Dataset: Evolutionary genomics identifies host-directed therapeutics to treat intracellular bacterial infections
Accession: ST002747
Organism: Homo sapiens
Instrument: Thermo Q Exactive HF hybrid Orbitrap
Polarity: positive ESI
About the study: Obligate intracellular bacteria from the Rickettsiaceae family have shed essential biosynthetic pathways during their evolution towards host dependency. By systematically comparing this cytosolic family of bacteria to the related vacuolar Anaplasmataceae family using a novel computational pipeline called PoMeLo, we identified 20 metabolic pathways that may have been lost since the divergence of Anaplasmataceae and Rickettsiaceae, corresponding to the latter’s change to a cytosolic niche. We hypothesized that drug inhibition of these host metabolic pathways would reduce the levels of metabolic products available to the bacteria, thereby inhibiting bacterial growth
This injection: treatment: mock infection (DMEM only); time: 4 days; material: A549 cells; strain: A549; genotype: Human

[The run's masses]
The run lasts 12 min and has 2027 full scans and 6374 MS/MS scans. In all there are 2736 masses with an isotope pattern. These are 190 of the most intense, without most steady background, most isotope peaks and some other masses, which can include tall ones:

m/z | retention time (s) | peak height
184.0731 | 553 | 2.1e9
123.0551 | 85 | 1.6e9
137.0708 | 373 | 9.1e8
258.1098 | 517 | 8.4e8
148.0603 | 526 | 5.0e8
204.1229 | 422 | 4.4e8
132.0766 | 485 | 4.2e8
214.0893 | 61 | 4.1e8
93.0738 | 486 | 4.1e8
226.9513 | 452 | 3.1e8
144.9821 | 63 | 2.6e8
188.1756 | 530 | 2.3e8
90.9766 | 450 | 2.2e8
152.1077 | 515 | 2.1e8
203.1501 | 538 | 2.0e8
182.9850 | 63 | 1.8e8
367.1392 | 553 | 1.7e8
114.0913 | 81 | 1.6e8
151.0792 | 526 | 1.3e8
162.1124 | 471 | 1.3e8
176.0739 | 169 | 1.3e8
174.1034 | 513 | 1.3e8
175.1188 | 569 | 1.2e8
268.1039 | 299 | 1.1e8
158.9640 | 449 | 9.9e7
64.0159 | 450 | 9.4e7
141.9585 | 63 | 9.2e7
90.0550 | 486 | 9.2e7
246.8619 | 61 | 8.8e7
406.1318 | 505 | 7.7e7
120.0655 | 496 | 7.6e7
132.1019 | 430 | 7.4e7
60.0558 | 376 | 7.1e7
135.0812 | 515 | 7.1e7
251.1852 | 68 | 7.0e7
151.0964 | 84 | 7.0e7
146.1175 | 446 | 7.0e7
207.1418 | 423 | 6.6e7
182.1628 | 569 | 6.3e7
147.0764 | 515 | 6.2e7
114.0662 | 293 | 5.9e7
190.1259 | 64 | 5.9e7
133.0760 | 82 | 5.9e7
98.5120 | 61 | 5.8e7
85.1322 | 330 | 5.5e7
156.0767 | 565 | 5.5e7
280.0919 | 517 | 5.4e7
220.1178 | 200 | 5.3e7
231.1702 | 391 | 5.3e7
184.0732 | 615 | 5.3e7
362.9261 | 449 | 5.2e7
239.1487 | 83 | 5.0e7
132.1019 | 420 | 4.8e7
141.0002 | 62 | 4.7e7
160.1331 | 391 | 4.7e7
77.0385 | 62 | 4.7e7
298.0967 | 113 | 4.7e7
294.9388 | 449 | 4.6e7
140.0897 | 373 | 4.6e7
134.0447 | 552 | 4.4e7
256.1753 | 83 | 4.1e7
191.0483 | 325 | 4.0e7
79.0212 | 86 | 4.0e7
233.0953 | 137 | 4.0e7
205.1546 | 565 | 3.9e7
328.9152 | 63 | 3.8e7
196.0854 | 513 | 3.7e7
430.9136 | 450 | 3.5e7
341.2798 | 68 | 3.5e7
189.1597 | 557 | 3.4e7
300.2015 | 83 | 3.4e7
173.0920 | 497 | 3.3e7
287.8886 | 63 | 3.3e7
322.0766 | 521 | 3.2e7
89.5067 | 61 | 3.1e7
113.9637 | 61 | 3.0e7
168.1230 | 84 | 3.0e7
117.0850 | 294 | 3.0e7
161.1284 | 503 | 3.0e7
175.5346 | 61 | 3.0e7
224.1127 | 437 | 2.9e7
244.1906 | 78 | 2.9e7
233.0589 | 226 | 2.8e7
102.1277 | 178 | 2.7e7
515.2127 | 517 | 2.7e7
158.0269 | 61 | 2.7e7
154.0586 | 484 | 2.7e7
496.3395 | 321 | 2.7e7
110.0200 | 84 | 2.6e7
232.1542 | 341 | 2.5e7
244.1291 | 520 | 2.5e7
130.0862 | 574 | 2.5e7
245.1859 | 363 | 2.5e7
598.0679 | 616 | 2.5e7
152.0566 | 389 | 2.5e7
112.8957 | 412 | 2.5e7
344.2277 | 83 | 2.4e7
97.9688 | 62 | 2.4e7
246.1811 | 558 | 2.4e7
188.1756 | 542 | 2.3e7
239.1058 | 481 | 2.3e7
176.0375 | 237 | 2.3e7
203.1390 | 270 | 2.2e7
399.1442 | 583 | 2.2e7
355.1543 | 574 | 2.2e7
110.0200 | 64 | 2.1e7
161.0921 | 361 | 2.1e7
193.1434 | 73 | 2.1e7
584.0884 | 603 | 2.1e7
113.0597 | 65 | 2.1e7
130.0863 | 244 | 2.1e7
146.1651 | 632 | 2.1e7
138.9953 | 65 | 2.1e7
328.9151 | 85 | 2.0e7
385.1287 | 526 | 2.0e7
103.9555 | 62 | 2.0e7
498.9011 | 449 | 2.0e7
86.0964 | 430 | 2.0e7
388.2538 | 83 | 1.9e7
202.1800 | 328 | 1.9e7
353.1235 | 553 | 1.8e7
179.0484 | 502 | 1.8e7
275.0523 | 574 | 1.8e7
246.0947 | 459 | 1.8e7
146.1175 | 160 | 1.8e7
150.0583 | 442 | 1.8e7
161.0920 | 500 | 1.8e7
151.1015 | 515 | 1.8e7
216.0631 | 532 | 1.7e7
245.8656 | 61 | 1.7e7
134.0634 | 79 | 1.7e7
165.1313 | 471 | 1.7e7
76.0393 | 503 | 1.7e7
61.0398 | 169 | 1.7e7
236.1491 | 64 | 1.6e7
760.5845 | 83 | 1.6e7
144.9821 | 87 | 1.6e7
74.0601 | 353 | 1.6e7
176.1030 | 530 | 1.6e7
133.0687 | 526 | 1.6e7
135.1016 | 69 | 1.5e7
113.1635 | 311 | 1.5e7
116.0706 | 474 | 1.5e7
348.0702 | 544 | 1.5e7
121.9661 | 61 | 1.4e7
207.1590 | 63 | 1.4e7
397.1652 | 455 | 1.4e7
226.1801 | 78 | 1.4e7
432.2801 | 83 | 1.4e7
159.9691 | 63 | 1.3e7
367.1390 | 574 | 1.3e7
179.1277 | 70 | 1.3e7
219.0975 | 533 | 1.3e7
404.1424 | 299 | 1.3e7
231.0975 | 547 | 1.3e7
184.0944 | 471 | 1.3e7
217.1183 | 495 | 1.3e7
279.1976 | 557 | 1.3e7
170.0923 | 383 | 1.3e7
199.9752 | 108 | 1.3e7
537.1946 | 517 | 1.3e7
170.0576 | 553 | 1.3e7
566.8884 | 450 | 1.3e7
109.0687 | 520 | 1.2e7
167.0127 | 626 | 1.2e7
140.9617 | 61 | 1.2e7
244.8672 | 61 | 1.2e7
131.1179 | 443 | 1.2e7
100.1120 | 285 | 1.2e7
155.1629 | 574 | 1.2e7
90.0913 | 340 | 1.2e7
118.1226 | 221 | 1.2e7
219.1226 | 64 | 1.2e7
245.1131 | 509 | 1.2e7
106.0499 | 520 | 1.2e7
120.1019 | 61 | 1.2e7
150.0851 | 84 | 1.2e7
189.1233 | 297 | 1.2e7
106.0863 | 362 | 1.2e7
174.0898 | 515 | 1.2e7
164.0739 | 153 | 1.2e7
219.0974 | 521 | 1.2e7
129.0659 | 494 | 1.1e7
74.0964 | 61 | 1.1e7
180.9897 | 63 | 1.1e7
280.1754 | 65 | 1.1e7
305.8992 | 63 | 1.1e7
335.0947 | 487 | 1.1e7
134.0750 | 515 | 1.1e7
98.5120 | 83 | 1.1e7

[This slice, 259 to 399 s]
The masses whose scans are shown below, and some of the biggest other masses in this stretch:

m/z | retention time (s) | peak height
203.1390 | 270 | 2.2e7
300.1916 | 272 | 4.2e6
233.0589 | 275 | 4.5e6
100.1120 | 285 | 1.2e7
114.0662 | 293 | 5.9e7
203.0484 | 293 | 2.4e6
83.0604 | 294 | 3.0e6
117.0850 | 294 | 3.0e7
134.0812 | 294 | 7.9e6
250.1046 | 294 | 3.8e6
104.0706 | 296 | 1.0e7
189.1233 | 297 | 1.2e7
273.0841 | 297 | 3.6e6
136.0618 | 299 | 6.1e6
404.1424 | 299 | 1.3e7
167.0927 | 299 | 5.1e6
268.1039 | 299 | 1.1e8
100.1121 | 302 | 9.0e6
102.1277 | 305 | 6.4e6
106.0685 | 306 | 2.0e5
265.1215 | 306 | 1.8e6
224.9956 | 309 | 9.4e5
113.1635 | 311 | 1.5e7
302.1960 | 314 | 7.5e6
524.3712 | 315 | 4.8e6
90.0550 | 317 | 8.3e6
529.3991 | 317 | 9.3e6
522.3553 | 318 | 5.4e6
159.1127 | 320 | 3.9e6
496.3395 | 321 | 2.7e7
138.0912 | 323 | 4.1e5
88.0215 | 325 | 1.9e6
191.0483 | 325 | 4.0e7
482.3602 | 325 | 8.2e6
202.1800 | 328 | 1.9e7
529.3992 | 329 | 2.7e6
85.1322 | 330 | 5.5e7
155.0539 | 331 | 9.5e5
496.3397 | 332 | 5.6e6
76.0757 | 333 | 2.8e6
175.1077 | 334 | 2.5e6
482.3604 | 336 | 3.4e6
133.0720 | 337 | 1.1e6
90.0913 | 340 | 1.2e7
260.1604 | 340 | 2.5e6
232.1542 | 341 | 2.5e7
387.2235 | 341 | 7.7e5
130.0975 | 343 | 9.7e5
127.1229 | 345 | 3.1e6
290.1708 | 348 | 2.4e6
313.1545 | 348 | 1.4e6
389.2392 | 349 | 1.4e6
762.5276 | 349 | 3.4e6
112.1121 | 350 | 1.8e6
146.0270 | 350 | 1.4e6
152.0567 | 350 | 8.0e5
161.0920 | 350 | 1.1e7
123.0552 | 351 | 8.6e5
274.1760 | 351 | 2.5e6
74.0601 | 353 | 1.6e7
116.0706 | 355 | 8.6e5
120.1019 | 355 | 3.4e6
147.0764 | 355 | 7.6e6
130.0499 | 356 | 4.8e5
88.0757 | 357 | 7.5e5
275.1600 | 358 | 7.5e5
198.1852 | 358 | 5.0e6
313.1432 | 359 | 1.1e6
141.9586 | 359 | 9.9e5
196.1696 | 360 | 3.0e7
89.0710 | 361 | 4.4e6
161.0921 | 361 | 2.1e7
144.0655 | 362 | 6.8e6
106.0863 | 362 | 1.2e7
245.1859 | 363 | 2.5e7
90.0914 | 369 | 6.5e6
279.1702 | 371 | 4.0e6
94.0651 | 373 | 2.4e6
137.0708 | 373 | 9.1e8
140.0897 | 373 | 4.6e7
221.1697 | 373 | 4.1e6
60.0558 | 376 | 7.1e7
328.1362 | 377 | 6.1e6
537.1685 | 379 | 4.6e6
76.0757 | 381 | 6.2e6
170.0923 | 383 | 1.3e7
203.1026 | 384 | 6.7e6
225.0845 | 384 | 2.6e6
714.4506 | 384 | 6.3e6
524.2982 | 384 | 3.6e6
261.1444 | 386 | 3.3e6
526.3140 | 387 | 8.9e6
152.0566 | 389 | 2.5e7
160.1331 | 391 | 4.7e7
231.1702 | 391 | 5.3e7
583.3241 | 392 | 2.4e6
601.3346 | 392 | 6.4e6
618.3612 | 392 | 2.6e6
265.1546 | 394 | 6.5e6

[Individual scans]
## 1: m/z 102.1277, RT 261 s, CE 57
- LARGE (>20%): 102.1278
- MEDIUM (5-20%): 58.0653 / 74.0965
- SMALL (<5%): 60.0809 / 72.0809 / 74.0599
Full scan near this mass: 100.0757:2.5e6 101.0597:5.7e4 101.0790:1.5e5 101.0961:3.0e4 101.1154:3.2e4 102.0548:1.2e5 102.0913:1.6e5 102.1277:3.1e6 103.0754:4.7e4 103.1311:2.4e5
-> Ion formula C6H16N+; adduct and structure open. Estimated probability 1.00. Class: Organonitrogen compounds.
Annotated peaks:
  102.1278 = precursor
  74.0965 = C4H12N+ (loss of C2H4)
  72.0809 = C4H10N+ (loss of C2H6)
  60.0809 = C3H10N+ (loss of C3H6)
  58.0653 = C3H8N+ (loss of C3H8)

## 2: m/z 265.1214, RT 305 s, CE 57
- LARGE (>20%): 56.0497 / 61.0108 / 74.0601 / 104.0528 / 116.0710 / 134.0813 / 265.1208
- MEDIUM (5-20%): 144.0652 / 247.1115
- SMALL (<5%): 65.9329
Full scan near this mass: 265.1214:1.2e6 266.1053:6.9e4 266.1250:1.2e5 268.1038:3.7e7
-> C10H21N2O4S+; most likely C10H20N2O4S as [M+H]+. No structure assigned. Estimated probability 0.98.
Structure candidates for C10H20N2O4S [M+H]+, most likely first:
  COC(=O)C(NC(=O)C(N)CCSC)C(C)O (in silico), p=16%
  other, p=84%
Annotated peaks:
  265.1208 = precursor
  247.1115 = C10H19N2O3S+ (loss of H2O)
  144.0652 = C6H10NO3+
  134.0813 = C5H12NO3+
  116.0710 = C5H10NO2+
  104.0528 = C4H10NS+
  74.0601 = C3H8NO+
  61.0108 = C2H5S+
  56.0497 = C3H6N+

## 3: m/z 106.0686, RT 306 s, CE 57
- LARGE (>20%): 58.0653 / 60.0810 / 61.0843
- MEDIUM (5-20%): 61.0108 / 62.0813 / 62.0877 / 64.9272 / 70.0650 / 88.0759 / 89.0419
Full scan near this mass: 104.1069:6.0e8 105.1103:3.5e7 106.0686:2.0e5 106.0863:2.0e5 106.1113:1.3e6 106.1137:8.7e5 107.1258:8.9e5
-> C4H12NS+; most likely C4H11NS as [M+H]+. No structure assigned. Estimated probability 0.90.
Structure candidates for C4H11NS [M+H]+, most likely first:
  3-(Methylthio)propylamine, CSCCCN, p=49%
  other, p=51%
Annotated peaks:
  89.0419 = C4H9S+ (loss of NH3)
  70.0650 = C4H8N+
  61.0108 = C2H5S+ (loss of C2H7N)
  60.0810 = C3H10N+ (loss of CH2S)
  58.0653 = C3H8N+ (loss of CH4S)

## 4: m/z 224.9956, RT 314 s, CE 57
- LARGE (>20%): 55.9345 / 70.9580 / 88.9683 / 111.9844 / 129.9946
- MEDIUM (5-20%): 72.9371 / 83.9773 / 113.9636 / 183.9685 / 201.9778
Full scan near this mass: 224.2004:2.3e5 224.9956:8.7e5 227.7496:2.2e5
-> Reads as inorganic or metal-containing ion. Estimated probability 0.80.

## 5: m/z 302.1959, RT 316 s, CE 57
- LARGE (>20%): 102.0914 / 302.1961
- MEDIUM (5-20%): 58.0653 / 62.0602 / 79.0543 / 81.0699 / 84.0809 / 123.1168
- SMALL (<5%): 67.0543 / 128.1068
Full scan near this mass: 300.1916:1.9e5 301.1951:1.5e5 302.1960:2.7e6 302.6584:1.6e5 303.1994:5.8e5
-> [M+H]+ of C15H27NO5; best candidate, uncertain: CC1(C)CC(OC(=O)CCC(=O)O)CC(C)(C)N1CCO. Estimated probability 0.63.
Structure candidates for C15H27NO5 [M+H]+, most likely first:
  CC1(C)CC(OC(=O)CCC(=O)O)CC(C)(C)N1CCO, p=63%
  CC1(C)CC(O)CC(C)(C)N1CCOC(=O)CCC(=O)O, p=5%
  CCON1C(C)(C)CC(OC(=O)CCC(=O)O)CC1(C)C, p=4%
  CC(O)N1C(C)(C)CC(OC(=O)CCC(=O)O)CC1(C)C, p=3%
  other, p=25%
Annotated peaks:
  302.1961 = precursor
  123.1168 = C9H15+
  102.0914 = C5H12NO+
  84.0809 = C5H10N+
  81.0699 = C6H9+
  79.0543 = C6H7+
  67.0543 = C5H7+
  62.0602 = C2H8NO+
  58.0653 = C3H8N+

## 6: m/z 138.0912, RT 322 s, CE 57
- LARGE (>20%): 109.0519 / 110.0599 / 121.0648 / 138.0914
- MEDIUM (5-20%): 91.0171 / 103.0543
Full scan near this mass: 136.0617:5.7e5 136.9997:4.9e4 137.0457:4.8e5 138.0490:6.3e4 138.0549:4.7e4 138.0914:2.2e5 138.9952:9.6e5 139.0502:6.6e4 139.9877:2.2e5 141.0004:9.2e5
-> Ion formula C8H12NO+; adduct and structure open. Estimated probability 1.00.
Annotated peaks:
  138.0914 = precursor
  121.0648 = C8H9O+ (loss of NH3)
  110.0599 = C6H8NO+ (loss of C2H4)
  109.0519 = C6H7NO+•
  103.0543 = C8H7+ (loss of H2O + NH3)

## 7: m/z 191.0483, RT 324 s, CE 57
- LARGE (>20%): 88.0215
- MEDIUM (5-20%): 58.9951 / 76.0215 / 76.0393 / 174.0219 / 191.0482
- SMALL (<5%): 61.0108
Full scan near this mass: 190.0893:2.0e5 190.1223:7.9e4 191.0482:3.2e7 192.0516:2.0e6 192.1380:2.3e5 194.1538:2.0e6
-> C6H11N2O3S+; most likely C6H10N2O3S as [M+H]+. No structure assigned. Estimated probability 1.00.
Structure candidates for C6H10N2O3S [M+H]+, most likely first:
  2-[[(4R)-1,3-thiazolidine-4-carbonyl]amino]acetic acid, O=C(O)CNC(=O)C1CSCN1 (in silico), p=19%
  other, p=81%
Annotated peaks:
  191.0482 = precursor
  174.0219 = C6H8NO3S+ (loss of NH3)
  88.0215 = C3H6NS+
  76.0393 = C2H6NO2+
  76.0215 = C2H6NS+
  58.9951 = C2H3S+

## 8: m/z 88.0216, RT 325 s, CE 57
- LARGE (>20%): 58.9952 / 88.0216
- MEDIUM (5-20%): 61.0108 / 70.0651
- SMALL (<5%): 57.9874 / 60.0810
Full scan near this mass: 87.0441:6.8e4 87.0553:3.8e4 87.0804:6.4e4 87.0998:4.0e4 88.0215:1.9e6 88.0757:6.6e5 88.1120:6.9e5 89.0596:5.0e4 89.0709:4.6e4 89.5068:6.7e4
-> Elutes with scan 7, which has this ion among its fragments, so it may be a piece formed before the scan. Without that clue: Ion formula C3H6NS+; adduct and structure open. May be an in-source fragment. Estimated probability 1.00.
Annotated peaks:
  88.0216 = precursor
  61.0108 = C2H5S+ (loss of HCN)
  58.9952 = C2H3S+ (loss of CH3N)

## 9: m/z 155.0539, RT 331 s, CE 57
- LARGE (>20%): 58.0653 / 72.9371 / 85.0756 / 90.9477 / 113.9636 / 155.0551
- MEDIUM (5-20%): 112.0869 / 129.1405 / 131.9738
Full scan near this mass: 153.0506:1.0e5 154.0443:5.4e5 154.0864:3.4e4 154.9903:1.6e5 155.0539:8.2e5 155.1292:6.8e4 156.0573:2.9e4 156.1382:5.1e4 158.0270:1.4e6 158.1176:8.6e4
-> Reads as inorganic or metal-containing ion. Estimated probability 0.80.

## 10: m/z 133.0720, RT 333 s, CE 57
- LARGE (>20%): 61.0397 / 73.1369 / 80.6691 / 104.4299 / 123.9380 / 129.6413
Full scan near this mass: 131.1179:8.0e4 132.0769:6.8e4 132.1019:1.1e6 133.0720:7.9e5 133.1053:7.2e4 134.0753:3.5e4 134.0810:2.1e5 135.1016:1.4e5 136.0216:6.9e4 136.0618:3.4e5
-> Ion formula C3H9N4O2+; adduct and structure open. A better scan would help confirm this. Much of the strong signal is not assigned to this ion.

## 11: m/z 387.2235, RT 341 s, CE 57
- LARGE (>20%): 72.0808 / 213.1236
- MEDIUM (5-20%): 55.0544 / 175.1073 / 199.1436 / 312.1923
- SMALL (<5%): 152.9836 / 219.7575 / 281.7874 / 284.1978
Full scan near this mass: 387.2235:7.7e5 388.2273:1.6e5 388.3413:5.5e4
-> C17H31N4O6+; most likely C17H30N4O6 as [M+H]+. No structure assigned. Estimated probability 0.99.
Structure candidates for C17H30N4O6 [M+H]+, most likely first:
  CC(=O)NC(C)C(=O)NC(C(=O)NC(C(=O)NCC(=O)O)C(C)C)C(C)C (in silico), p=14%
  other, p=86%
Annotated peaks:
  312.1923 = C15H26N3O4+ (loss of C2H5NO2)
  284.1978 = C14H26N3O3+
  213.1236 = C10H17N2O3+
  199.1436 = C10H19N2O2+
  175.1073 = C7H15N2O3+
  72.0808 = C4H10N+
  55.0544 = C4H7+

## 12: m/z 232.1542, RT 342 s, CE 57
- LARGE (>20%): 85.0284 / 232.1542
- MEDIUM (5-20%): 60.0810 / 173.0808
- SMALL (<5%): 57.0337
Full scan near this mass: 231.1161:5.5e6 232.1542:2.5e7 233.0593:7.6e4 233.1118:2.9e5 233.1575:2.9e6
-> [M]+ of CAR 4:0, C11H22NO4; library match, given at the level the spectrum supports. Branching and the place of the chain on the backbone are not determined. Class: acylcarnitine.
Annotated peaks:
  232.1542 = precursor
  173.0808 = C8H13O4+ (loss of C3H9N)
  85.0284 = C4H5O2+
  60.0810 = C3H10N+
  57.0337 = C3H5O+

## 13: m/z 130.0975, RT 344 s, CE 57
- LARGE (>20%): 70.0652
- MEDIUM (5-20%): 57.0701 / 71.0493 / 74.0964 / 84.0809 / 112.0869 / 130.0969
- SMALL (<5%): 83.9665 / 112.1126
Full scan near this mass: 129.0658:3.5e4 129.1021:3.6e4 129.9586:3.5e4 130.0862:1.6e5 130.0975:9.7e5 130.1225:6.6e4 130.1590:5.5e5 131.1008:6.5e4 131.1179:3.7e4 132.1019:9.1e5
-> C5H12N3O+; most likely C5H11N3O as [M+H]+. No structure assigned. Estimated probability 0.85.
Structure candidates for C5H11N3O [M+H]+, most likely first:
  4-guanidinobutanal, N=C(N)NCCCC=O, p=30%
  2-hydroxypyrrolidine-1-carboximidamide, N=C(N)N1CCCC1O, p=15%
  other, p=55%
Annotated peaks:
  130.0969 = precursor
  112.0869 = C5H10N3+ (loss of H2O)
  74.0964 = C4H12N+ (loss of CN2O)
  71.0493 = C4H7O+ (loss of CH5N3)
  70.0652 = C4H8N+ (loss of CH4N2O)
  57.0701 = C4H9+ (loss of CH3N3O)

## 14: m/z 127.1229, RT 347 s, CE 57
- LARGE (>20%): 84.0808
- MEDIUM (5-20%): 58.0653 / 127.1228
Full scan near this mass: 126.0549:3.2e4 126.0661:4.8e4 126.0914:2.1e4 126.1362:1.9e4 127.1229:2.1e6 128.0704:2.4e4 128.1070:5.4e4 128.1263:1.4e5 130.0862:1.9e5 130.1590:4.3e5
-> C7H15N2+; most likely C7H14N2 as [M+H]+. No structure assigned. Estimated probability 0.72.
Annotated peaks:
  127.1228 = precursor
  84.0808 = C5H10N+ (loss of C2H5N)
  58.0653 = C3H8N+ (loss of C4H7N)

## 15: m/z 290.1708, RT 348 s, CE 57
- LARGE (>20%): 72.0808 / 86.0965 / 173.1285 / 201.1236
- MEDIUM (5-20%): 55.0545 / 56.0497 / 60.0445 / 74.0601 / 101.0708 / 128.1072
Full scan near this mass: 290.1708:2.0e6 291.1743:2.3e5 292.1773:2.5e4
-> C12H24N3O5+; most likely C12H23N3O5 as [M+H]+. No structure assigned. Estimated probability 0.98.
Structure candidates for C12H23N3O5 [M+H]+, most likely first:
  Ser-Ile-Ala, CCC(C)C(NC(=O)C(N)CO)C(=O)NC(C)C(=O)O, p=7%
  Leu-Ser-Ala, CC(C)CC(N)C(=O)NC(CO)C(=O)NC(C)C(=O)O, p=5%
  Ser-Leu-Ala, CC(C)CC(NC(=O)C(N)CO)C(=O)NC(C)C(=O)O, p=5%
  other, p=83%
Annotated peaks:
  201.1236 = C9H17N2O3+ (loss of C3H7NO2)
  173.1285 = C8H17N2O2+
  128.1072 = C7H14NO+
  101.0708 = C4H9N2O+
  86.0965 = C5H12N+
  74.0601 = C3H8NO+
  72.0808 = C4H10N+
  60.0445 = C2H6NO+
  56.0497 = C3H6N+
  55.0545 = C4H7+

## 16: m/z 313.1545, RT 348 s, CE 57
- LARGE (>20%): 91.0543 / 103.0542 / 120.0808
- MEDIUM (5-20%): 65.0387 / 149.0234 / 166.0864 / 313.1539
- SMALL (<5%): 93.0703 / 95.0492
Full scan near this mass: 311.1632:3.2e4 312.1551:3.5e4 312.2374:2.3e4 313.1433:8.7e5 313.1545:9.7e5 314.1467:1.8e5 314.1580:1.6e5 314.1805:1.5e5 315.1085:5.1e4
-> [M+H]+ of C18H20N2O3. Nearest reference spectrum Phe-Phe, NC(Cc1ccccc1)C(=O)NC(Cc1ccccc1)C(=O)O; the fit is partial, so an isomer is as likely. Compound class: Organic acids and derivatives > Carboxylic acids and derivatives.
Annotated peaks:
  313.1539 = precursor
  166.0864 = C9H12NO2+
  120.0808 = C8H10N+
  103.0542 = C8H7+
  95.0492 = C6H7O+
  93.0703 = C7H9+
  91.0543 = C7H7+

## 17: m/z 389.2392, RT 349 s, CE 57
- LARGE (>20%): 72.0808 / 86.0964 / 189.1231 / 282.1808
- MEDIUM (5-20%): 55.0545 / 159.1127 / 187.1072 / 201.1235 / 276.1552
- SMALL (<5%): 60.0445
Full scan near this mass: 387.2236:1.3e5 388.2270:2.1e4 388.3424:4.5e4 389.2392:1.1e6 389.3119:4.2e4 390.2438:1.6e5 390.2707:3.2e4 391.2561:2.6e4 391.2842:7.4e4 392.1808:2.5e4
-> C17H33N4O6+; most likely C17H32N4O6 as [M+H]+. No structure assigned. Estimated probability 0.99. Class: Polypeptides.
Structure candidates for C17H32N4O6 [M+H]+, most likely first:
  CC(C)CC(N)C(=O)NC(CO)C(=O)NC(C(=O)NC(C)C(=O)O)C(C)C (in silico), p=13%
  other, p=87%
Annotated peaks:
  282.1808 = C14H24N3O3+
  276.1552 = C11H22N3O5+
  201.1235 = C9H17N2O3+
  189.1231 = C8H17N2O3+
  187.1072 = C8H15N2O3+
  159.1127 = C7H15N2O2+
  86.0964 = C5H12N+
  72.0808 = C4H10N+
  60.0445 = C2H6NO+
  55.0545 = C4H7+

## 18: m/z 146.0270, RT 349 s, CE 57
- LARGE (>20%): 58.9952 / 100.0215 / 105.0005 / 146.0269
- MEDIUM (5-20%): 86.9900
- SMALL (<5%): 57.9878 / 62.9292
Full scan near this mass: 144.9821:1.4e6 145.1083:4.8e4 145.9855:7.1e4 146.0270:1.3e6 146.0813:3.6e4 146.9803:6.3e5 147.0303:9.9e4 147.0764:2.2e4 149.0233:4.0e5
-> Ion formula C5H8NO2S+; adduct and structure open. Estimated probability 1.00. Class: Carboxylic acids and derivatives.
Annotated peaks:
  146.0269 = precursor
  105.0005 = C3H5O2S+ (loss of C2H3N)
  100.0215 = C4H6NS+ (loss of CH2O2)
  86.9900 = C3H3OS+ (loss of C2H5NO)
  58.9952 = C2H3S+ (loss of C3H5NO2)

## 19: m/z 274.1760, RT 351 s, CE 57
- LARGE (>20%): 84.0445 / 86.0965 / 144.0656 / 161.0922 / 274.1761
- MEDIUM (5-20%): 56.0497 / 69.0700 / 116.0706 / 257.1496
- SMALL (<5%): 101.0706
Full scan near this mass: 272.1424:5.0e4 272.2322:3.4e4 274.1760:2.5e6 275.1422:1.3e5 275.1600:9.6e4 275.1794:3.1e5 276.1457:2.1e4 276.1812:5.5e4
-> C12H24N3O4+; most likely C12H23N3O4 as [M+H]+. No structure assigned. Estimated probability 0.99. Class: Carboxylic acids and derivatives.
Structure candidates for C12H23N3O4 [M+H]+, most likely first:
  COC(=O)C(CCC(N)=O)NC(=O)C(N)CC(C)C (in silico), p=13%
  CCC(C)C(N)C(=O)NC(CCC(N)=O)C(=O)OC (in silico), p=5%
  other, p=82%
Annotated peaks:
  274.1761 = precursor
  257.1496 = C12H21N2O4+ (loss of NH3)
  161.0922 = C6H13N2O3+
  144.0656 = C6H10NO3+
  116.0706 = C5H10NO2+
  86.0965 = C5H12N+
  84.0445 = C4H6NO+
  69.0700 = C5H9+
  56.0497 = C3H6N+

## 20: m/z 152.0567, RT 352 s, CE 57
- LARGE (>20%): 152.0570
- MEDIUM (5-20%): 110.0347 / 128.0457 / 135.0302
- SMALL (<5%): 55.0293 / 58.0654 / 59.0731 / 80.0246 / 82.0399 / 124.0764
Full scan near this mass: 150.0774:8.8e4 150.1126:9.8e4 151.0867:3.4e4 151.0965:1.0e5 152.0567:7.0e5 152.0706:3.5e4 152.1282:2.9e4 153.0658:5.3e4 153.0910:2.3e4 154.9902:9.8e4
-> Ion formula C5H6N5O+; adduct and structure open. Estimated probability 1.00. Class: Imidazopyrimidines.
Annotated peaks:
  152.0570 = precursor
  135.0302 = C5H3N4O+ (loss of NH3)
  110.0347 = C4H4N3O+ (loss of CH2N2)
  82.0399 = C3H4N3+ (loss of C2H2N2O)
  80.0246 = C3H2N3+ (loss of C2H4N2O)
  55.0293 = C2H3N2+ (loss of C3H3N3O)

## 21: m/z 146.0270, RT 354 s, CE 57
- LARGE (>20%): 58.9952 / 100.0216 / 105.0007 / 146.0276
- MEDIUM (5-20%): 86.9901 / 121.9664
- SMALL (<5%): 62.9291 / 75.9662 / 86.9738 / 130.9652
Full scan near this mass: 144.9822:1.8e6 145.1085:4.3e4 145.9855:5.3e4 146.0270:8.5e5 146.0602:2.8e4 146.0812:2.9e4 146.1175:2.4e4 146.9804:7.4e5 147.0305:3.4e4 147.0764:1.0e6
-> C5H8NO2S+; most likely C5H7NO2S as [M+H]+. No structure assigned. Estimated probability 0.85. Class: Carboxylic acids and derivatives.
Structure candidates for C5H7NO2S [M+H]+, most likely first:
  2-methyl-4,5-dihydro-1,3-thiazole-4-carboxylic acid, CC1=NC(C(=O)O)CS1, p=39%
  5-methyl-2H-1,3-thiazole-5-carboxylic acid, CC1(C(=O)O)C=NCS1, p=6%
  2-methyl-5H-1,3-thiazole-2-carboxylic acid, CC1(C(=O)O)N=CCS1, p=5%
  3,6-dihydro-2H-1,4-thiazine-3-carboxylic acid, O=C(O)C1CSCC=N1, p=5%
  other, p=45%
Annotated peaks:
  146.0276 = precursor
  105.0007 = C3H5O2S+ (loss of C2H3N)
  100.0216 = C4H6NS+ (loss of CH2O2)
  86.9901 = C3H3OS+ (loss of C2H5NO)
  58.9952 = C2H3S+ (loss of C3H5NO2)

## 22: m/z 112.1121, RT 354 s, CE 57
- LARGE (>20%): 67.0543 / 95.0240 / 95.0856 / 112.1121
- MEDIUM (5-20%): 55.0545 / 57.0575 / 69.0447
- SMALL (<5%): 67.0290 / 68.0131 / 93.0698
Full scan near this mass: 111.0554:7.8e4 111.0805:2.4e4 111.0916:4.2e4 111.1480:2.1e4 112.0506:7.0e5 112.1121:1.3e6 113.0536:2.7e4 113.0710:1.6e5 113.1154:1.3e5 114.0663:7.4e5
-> Ion formula C7H14N+; adduct and structure open. Estimated probability 1.00.
Annotated peaks:
  112.1121 = precursor
  95.0856 = C7H11+ (loss of NH3)
  67.0543 = C5H7+ (loss of C2H7N)
  55.0545 = C4H7+ (loss of C3H7N)

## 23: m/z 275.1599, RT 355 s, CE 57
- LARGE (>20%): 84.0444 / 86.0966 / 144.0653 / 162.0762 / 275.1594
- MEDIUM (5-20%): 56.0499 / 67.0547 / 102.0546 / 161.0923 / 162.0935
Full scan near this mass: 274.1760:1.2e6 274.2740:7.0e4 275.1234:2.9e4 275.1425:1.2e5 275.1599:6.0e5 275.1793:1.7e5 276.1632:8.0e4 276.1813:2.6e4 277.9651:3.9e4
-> C12H23N2O5+; most likely C12H22N2O5 as [M+H]+. No structure assigned. Estimated probability 0.99. Class: Carboxylic acids and derivatives.
Structure candidates for C12H22N2O5 [M+H]+, most likely first:
  COC(=O)C(CCC(=O)O)NC(=O)C(N)CC(C)C (in silico), p=11%
  other, p=89%
Annotated peaks:
  275.1594 = precursor
  162.0762 = C6H12NO4+
  161.0923 = C6H13N2O3+
  144.0653 = C6H10NO3+
  102.0546 = C4H8NO2+
  86.0966 = C5H12N+
  84.0444 = C4H6NO+
  67.0547 = C5H7+
  56.0499 = C3H6N+

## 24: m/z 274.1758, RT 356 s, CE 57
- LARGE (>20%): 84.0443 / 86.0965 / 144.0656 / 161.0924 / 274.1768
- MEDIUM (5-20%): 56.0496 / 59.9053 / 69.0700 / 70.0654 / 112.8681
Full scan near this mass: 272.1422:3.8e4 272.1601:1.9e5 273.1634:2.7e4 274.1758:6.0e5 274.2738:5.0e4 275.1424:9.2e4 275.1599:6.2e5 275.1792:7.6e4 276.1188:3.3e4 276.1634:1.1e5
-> C12H24N3O4+; most likely C12H23N3O4 as [M+H]+. No structure assigned. Estimated probability 0.98. Class: Carboxylic acids and derivatives.
Structure candidates for C12H23N3O4 [M+H]+, most likely first:
  COC(=O)C(CCC(N)=O)NC(=O)C(N)CC(C)C (in silico), p=13%
  CCC(C)C(N)C(=O)NC(CCC(N)=O)C(=O)OC (in silico), p=5%
  other, p=82%
Annotated peaks:
  274.1768 = precursor
  161.0924 = C6H13N2O3+
  144.0656 = C6H10NO3+
  86.0965 = C5H12N+
  84.0443 = C4H6NO+
  70.0654 = C4H8N+
  69.0700 = C5H9+
  56.0496 = C3H6N+

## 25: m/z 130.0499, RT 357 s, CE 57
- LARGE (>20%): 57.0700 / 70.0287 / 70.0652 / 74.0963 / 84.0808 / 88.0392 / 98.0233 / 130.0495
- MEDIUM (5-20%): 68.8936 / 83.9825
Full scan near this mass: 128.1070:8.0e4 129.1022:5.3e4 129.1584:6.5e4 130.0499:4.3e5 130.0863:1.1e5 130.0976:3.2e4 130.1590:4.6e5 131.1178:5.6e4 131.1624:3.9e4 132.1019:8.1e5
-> Tentative composition C5H8NO3+. The spectrum may be mixed.

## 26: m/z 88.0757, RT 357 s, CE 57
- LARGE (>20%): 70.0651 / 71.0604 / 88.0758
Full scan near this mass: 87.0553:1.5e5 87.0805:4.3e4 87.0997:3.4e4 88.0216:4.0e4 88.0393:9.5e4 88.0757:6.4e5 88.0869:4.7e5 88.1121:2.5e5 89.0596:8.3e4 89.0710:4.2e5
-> Ion formula C4H10NO+; adduct and structure open. May be an in-source fragment. Estimated probability 1.00.
Annotated peaks:
  88.0758 = precursor
  70.0651 = C4H8N+ (loss of H2O)

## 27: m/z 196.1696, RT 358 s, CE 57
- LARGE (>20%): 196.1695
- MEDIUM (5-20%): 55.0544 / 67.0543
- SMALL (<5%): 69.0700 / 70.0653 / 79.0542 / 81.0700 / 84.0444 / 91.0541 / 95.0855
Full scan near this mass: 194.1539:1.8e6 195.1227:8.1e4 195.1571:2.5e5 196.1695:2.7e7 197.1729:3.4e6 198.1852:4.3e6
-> C12H22NO+; most likely C12H21NO as [M+H]+. No structure assigned. Estimated probability 0.75.
Structure candidates for C12H21NO [M+H]+, most likely first:
  5-[(E)-oct-1-enyl]pyrrolidin-2-one, CCCCCCC=CC1CCC(=O)N1, p=16%
  other, p=84%
Annotated peaks:
  196.1695 = precursor
  95.0855 = C7H11+
  91.0541 = C7H7+
  84.0444 = C4H6NO+
  81.0700 = C6H9+
  79.0542 = C6H7+
  70.0653 = C4H8N+
  69.0700 = C5H9+
  67.0543 = C5H7+
  55.0544 = C4H7+

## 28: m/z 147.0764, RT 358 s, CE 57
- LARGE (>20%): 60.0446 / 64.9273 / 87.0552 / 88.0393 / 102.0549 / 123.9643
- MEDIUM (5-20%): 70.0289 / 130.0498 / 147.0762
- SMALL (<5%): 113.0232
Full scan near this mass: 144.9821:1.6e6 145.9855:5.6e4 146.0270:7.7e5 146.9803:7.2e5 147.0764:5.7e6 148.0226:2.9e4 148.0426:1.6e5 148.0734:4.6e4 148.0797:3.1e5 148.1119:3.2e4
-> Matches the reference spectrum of Asparagine methyl ester. Formula C5H10N2O3, ion [M+H]+, structure COC(=O)C(N)CC(N)=O.
Annotated peaks:
  147.0762 = precursor
  130.0498 = C5H8NO3+ (loss of NH3)
  102.0549 = C4H8NO2+ (loss of CH3NO)
  88.0393 = C3H6NO2+ (loss of C2H5NO)
  87.0552 = C3H7N2O+ (loss of C2H4O2)
  70.0289 = C3H4NO+ (loss of C2H7NO2)
  60.0446 = C2H6NO+ (loss of C3H5NO2)

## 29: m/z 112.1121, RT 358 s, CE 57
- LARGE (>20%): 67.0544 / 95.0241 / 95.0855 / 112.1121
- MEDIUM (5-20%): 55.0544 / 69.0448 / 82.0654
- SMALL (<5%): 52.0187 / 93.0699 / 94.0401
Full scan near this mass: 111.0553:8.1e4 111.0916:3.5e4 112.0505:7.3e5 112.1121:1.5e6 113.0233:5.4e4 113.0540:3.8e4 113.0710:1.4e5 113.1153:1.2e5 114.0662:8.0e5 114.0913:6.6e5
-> Ion formula C7H14N+; adduct and structure open. Estimated probability 1.00.
Annotated peaks:
  112.1121 = precursor
  95.0855 = C7H11+ (loss of NH3)
  82.0654 = C5H8N+ (loss of C2H6)
  67.0544 = C5H7+ (loss of C2H7N)
  55.0544 = C4H7+ (loss of C3H7N)

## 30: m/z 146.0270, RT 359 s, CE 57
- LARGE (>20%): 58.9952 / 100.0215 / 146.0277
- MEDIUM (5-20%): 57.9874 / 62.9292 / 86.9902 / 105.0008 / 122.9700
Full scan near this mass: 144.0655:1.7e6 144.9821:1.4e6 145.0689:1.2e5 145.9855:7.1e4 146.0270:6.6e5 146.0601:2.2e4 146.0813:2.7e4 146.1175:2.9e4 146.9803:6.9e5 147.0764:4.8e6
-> Ion formula C5H8NO2S+; adduct and structure open. Estimated probability 1.00. Class: Carboxylic acids and derivatives.
Annotated peaks:
  146.0277 = precursor
  105.0008 = C3H5O2S+ (loss of C2H3N)
  100.0215 = C4H6NS+ (loss of CH2O2)
  86.9902 = C3H3OS+ (loss of C2H5NO)
  58.9952 = C2H3S+ (loss of C3H5NO2)

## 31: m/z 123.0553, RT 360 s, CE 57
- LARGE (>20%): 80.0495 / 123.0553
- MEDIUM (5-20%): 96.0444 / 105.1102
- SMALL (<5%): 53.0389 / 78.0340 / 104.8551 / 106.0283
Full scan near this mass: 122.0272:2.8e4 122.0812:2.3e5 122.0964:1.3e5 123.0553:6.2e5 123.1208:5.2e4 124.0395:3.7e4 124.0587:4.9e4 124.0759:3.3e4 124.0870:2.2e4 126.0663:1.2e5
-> Nicotinamide, C6H6N2O, [M+H]+, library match (level 2). SMILES NC(=O)c1cccnc1.
Annotated peaks:
  123.0553 = precursor
  106.0283 = C6H4NO+ (loss of NH3)
  96.0444 = C5H6NO+ (loss of HCN)
  80.0495 = C5H6N+ (loss of HNCO)
  78.0340 = C5H4N+ (loss of CH3NO)
  53.0389 = C4H5+ (loss of C2H2N2O)

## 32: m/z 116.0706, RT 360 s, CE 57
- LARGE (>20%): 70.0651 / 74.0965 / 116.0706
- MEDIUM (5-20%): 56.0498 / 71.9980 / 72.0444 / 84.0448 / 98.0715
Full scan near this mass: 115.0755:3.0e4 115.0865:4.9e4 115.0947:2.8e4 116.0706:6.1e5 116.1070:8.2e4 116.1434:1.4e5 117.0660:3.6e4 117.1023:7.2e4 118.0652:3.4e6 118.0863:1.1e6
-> Ion formula C5H10NO2+; adduct and structure open. Estimated probability 1.00. Class: Carboxylic acids and derivatives. May be an in-source fragment.
Annotated peaks:
  116.0706 = precursor
  84.0448 = C4H6NO+ (loss of CH4O)
  72.0444 = C3H6NO+ (loss of C2H4O)
  70.0651 = C4H8N+ (loss of CH2O2)
  56.0498 = C3H6N+ (loss of C2H4O2)

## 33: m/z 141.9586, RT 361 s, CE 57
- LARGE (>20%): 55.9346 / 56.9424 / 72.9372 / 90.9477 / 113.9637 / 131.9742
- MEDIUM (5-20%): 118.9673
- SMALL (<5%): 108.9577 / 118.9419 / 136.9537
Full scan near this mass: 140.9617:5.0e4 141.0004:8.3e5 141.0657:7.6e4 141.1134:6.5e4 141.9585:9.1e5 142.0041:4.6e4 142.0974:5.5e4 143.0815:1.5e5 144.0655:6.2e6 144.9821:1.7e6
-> Reads as inorganic or metal-containing ion. Estimated probability 0.80.

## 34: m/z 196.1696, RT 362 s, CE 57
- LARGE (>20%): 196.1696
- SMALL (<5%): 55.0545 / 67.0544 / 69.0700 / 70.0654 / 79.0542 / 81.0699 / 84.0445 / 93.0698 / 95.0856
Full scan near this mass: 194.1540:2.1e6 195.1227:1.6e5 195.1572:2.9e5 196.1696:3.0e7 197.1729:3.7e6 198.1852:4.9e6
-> Ion formula C12H22NO+; adduct and structure open. Estimated probability 1.00.
Annotated peaks:
  196.1696 = precursor
  95.0856 = C7H11+
  93.0698 = C7H9+
  84.0445 = C4H6NO+
  81.0699 = C6H9+
  79.0542 = C6H7+
  70.0654 = C4H8N+
  69.0700 = C5H9+
  67.0544 = C5H7+
  55.0545 = C4H7+

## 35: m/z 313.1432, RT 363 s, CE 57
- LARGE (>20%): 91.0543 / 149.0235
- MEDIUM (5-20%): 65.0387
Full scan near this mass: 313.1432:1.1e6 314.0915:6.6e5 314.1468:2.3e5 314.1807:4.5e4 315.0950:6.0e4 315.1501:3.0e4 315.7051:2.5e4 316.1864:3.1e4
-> Ion formula C19H21O4+; adduct and structure open. Estimated probability 1.00. Class: Benzene and substituted derivatives.
Annotated peaks:
  149.0235 = C8H5O3+
  91.0543 = C7H7+
  65.0387 = C5H5+

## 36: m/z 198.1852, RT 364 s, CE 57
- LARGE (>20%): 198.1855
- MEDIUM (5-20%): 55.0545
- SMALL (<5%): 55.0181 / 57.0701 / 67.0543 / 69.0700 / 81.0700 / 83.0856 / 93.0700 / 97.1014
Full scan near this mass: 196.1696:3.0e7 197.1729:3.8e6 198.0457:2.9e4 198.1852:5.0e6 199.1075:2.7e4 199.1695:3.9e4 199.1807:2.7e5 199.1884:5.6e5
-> Ion formula C12H24NO+; adduct and structure open. Estimated probability 1.00.
Structure candidates, most likely first:
  Azacyclotridecan-2-one, O=C1CCCCCCCCCCCN1 as [M+H]+, p=46%
  5-aminododecanoic acid, CCCCCCCC(N)CCCC(=O)O as [M+H-H2O]+, p=3%
  other, p=51%
Annotated peaks:
  198.1855 = precursor
  97.1014 = C7H13+
  93.0700 = C7H9+
  83.0856 = C6H11+
  81.0700 = C6H9+
  69.0700 = C5H9+
  67.0543 = C5H7+
  57.0701 = C4H9+
  55.0545 = C4H7+
  55.0181 = C3H3O+

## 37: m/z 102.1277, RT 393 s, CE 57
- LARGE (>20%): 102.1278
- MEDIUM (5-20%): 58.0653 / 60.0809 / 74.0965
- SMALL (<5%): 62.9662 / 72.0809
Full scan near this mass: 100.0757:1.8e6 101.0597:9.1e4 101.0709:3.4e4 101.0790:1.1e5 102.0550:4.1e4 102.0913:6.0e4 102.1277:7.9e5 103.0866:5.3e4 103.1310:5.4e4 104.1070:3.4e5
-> Ion formula C6H16N+; adduct and structure open. Estimated probability 1.00. Class: Organonitrogen compounds.
Annotated peaks:
  102.1278 = precursor
  74.0965 = C4H12N+ (loss of C2H4)
  72.0809 = C4H10N+ (loss of C2H6)
  60.0809 = C3H10N+ (loss of C3H6)
  58.0653 = C3H8N+ (loss of C3H8)

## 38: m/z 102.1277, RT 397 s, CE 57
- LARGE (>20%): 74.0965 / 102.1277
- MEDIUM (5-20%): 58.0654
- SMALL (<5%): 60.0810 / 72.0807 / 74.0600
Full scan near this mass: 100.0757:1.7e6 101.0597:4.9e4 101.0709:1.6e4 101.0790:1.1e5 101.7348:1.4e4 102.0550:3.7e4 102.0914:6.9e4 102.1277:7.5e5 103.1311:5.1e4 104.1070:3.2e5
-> Ion formula C6H16N+; adduct and structure open. Estimated probability 1.00. Class: Organonitrogen compounds.
Annotated peaks:
  102.1277 = precursor
  74.0965 = C4H12N+ (loss of C2H4)
  72.0807 = C4H10N+ (loss of C2H6)
  60.0810 = C3H10N+ (loss of C3H6)
  58.0654 = C3H8N+ (loss of C3H8)

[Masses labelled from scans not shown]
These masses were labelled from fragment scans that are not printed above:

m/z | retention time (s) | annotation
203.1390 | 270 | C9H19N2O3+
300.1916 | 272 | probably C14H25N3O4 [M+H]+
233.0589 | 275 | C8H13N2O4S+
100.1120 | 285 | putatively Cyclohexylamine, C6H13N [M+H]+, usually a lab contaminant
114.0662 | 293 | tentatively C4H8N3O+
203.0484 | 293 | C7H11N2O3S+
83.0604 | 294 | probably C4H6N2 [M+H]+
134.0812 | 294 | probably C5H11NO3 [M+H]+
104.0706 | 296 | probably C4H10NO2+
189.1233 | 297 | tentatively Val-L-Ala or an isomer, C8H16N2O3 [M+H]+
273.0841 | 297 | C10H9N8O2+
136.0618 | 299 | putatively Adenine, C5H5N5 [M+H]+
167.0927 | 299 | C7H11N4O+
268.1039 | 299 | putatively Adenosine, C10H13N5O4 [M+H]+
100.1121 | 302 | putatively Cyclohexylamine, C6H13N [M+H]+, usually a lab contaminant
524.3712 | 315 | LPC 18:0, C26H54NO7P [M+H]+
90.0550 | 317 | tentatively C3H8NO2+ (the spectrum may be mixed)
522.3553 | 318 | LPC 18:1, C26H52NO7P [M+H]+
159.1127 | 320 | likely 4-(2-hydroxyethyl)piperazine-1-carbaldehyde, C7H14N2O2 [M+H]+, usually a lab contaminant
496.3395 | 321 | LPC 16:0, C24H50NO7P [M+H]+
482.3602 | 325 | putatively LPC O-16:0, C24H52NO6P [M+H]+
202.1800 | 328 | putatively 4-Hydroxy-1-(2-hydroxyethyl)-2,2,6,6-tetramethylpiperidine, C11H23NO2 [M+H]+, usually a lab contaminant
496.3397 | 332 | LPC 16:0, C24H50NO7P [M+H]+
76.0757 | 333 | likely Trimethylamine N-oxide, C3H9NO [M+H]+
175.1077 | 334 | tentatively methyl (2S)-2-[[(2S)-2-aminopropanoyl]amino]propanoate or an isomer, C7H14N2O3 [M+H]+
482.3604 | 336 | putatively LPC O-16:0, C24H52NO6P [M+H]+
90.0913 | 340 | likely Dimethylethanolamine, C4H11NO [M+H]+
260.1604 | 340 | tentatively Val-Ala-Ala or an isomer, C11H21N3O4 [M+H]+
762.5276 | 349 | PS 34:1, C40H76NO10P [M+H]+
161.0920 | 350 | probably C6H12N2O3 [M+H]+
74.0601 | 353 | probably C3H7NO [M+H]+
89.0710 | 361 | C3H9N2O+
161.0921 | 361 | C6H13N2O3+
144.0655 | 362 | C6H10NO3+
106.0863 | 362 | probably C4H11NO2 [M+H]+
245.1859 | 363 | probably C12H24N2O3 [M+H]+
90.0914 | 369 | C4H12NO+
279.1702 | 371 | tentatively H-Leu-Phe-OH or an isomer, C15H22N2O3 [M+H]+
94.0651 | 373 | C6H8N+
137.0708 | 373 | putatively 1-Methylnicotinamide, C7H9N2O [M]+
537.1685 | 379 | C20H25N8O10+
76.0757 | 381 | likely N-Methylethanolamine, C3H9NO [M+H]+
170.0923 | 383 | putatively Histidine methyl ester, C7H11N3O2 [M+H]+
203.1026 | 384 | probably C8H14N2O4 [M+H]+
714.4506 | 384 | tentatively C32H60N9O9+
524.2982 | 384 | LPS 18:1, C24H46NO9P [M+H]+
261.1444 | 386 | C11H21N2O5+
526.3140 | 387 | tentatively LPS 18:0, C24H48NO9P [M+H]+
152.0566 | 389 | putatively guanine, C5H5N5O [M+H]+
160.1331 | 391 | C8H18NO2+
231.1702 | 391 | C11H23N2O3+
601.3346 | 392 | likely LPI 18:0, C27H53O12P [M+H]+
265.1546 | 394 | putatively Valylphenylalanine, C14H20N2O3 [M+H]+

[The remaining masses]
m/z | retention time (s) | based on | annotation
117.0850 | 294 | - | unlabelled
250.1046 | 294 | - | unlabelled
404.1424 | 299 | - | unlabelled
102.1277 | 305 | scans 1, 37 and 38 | C6H16N+
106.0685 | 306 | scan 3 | probably C4H11NS [M+H]+
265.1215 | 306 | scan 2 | probably C10H20N2O4S [M+H]+
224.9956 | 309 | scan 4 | probably an inorganic or metal-containing ion
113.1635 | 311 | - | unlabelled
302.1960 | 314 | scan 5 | tentatively CC1(C)CC(OC(=O)CCC(=O)O)CC(C)(C)N1CCO, C15H27NO5 [M+H]+, usually a lab contaminant
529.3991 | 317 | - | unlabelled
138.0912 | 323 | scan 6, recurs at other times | C8H12NO+ (perhaps background, or a peak's tail)
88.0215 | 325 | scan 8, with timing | C3H6NS+, probably an in-source fragment of the molecule that gives 191.0483 (C6H10N2O3S)
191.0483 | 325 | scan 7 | probably C6H10N2O3S [M+H]+
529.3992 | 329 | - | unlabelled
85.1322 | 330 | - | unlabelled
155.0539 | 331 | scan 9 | probably an inorganic or metal-containing ion
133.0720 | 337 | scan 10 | probably C3H9N4O2+ (the spectrum may be mixed)
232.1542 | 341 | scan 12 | putatively CAR 4:0, C11H22NO4 [M]+
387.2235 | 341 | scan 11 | probably C17H30N4O6 [M+H]+
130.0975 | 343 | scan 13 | probably C5H11N3O [M+H]+
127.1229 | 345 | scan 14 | probably C7H14N2 [M+H]+
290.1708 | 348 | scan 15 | probably C12H23N3O5 [M+H]+
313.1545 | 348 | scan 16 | tentatively Phe-Phe or an isomer, C18H20N2O3 [M+H]+
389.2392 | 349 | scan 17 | probably C17H32N4O6 [M+H]+
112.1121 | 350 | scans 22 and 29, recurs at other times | C7H14N+ (perhaps background, or a peak's tail)
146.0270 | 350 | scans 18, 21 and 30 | probably C5H7NO2S [M+H]+
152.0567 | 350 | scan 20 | C5H6N5O+
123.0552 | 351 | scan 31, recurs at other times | putatively Nicotinamide, C6H6N2O [M+H]+ (perhaps background, or a peak's tail)
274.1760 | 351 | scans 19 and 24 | probably C12H23N3O4 [M+H]+
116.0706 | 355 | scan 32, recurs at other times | C5H10NO2+ (perhaps background, or a peak's tail)
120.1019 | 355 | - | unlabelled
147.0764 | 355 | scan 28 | putatively Asparagine methyl ester, C5H10N2O3 [M+H]+
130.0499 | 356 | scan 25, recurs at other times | tentatively C5H8NO3+ (the spectrum may be mixed) (perhaps background, or a peak's tail)
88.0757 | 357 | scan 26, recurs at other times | C4H10NO+ (perhaps background, or a peak's tail)
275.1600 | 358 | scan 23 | probably C12H22N2O5 [M+H]+
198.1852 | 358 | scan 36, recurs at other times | C12H24NO+ (perhaps background, or a peak's tail)
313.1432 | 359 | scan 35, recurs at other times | C19H21O4+ (perhaps background, or a peak's tail)
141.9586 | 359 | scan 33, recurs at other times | probably an inorganic or metal-containing ion (perhaps background, or a peak's tail)
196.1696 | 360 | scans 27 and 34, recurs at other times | probably C12H21NO [M+H]+ (perhaps background, or a peak's tail)
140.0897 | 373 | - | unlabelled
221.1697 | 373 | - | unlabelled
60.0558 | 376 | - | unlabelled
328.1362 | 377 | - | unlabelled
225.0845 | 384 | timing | probably [M+Na]+ of the molecule that gives 203.1026 (C8H14N2O4)
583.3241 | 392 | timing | probably [M+H-H2O]+ of the molecule that gives 601.3346 (likely LPI 18:0)
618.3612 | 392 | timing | probably [M+NH4]+ of the molecule that gives 601.3346 (likely LPI 18:0)

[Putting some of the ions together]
- At 325 s, 2 masses probably come from one molecule, C6H10N2O3S: 191.0483 [M+H]+ and 88.0215 fragment.
- At 384 s, 2 masses probably come from one molecule, C8H14N2O4: 203.1026 [M+H]+ and 225.0845 [M+Na]+.
- At 392 s, 3 masses probably come from one molecule, likely LPI 18:0 (C27H53O12P): 601.3346 [M+H]+, 618.3612 [M+NH4]+ and 583.3241 [M+H-H2O]+.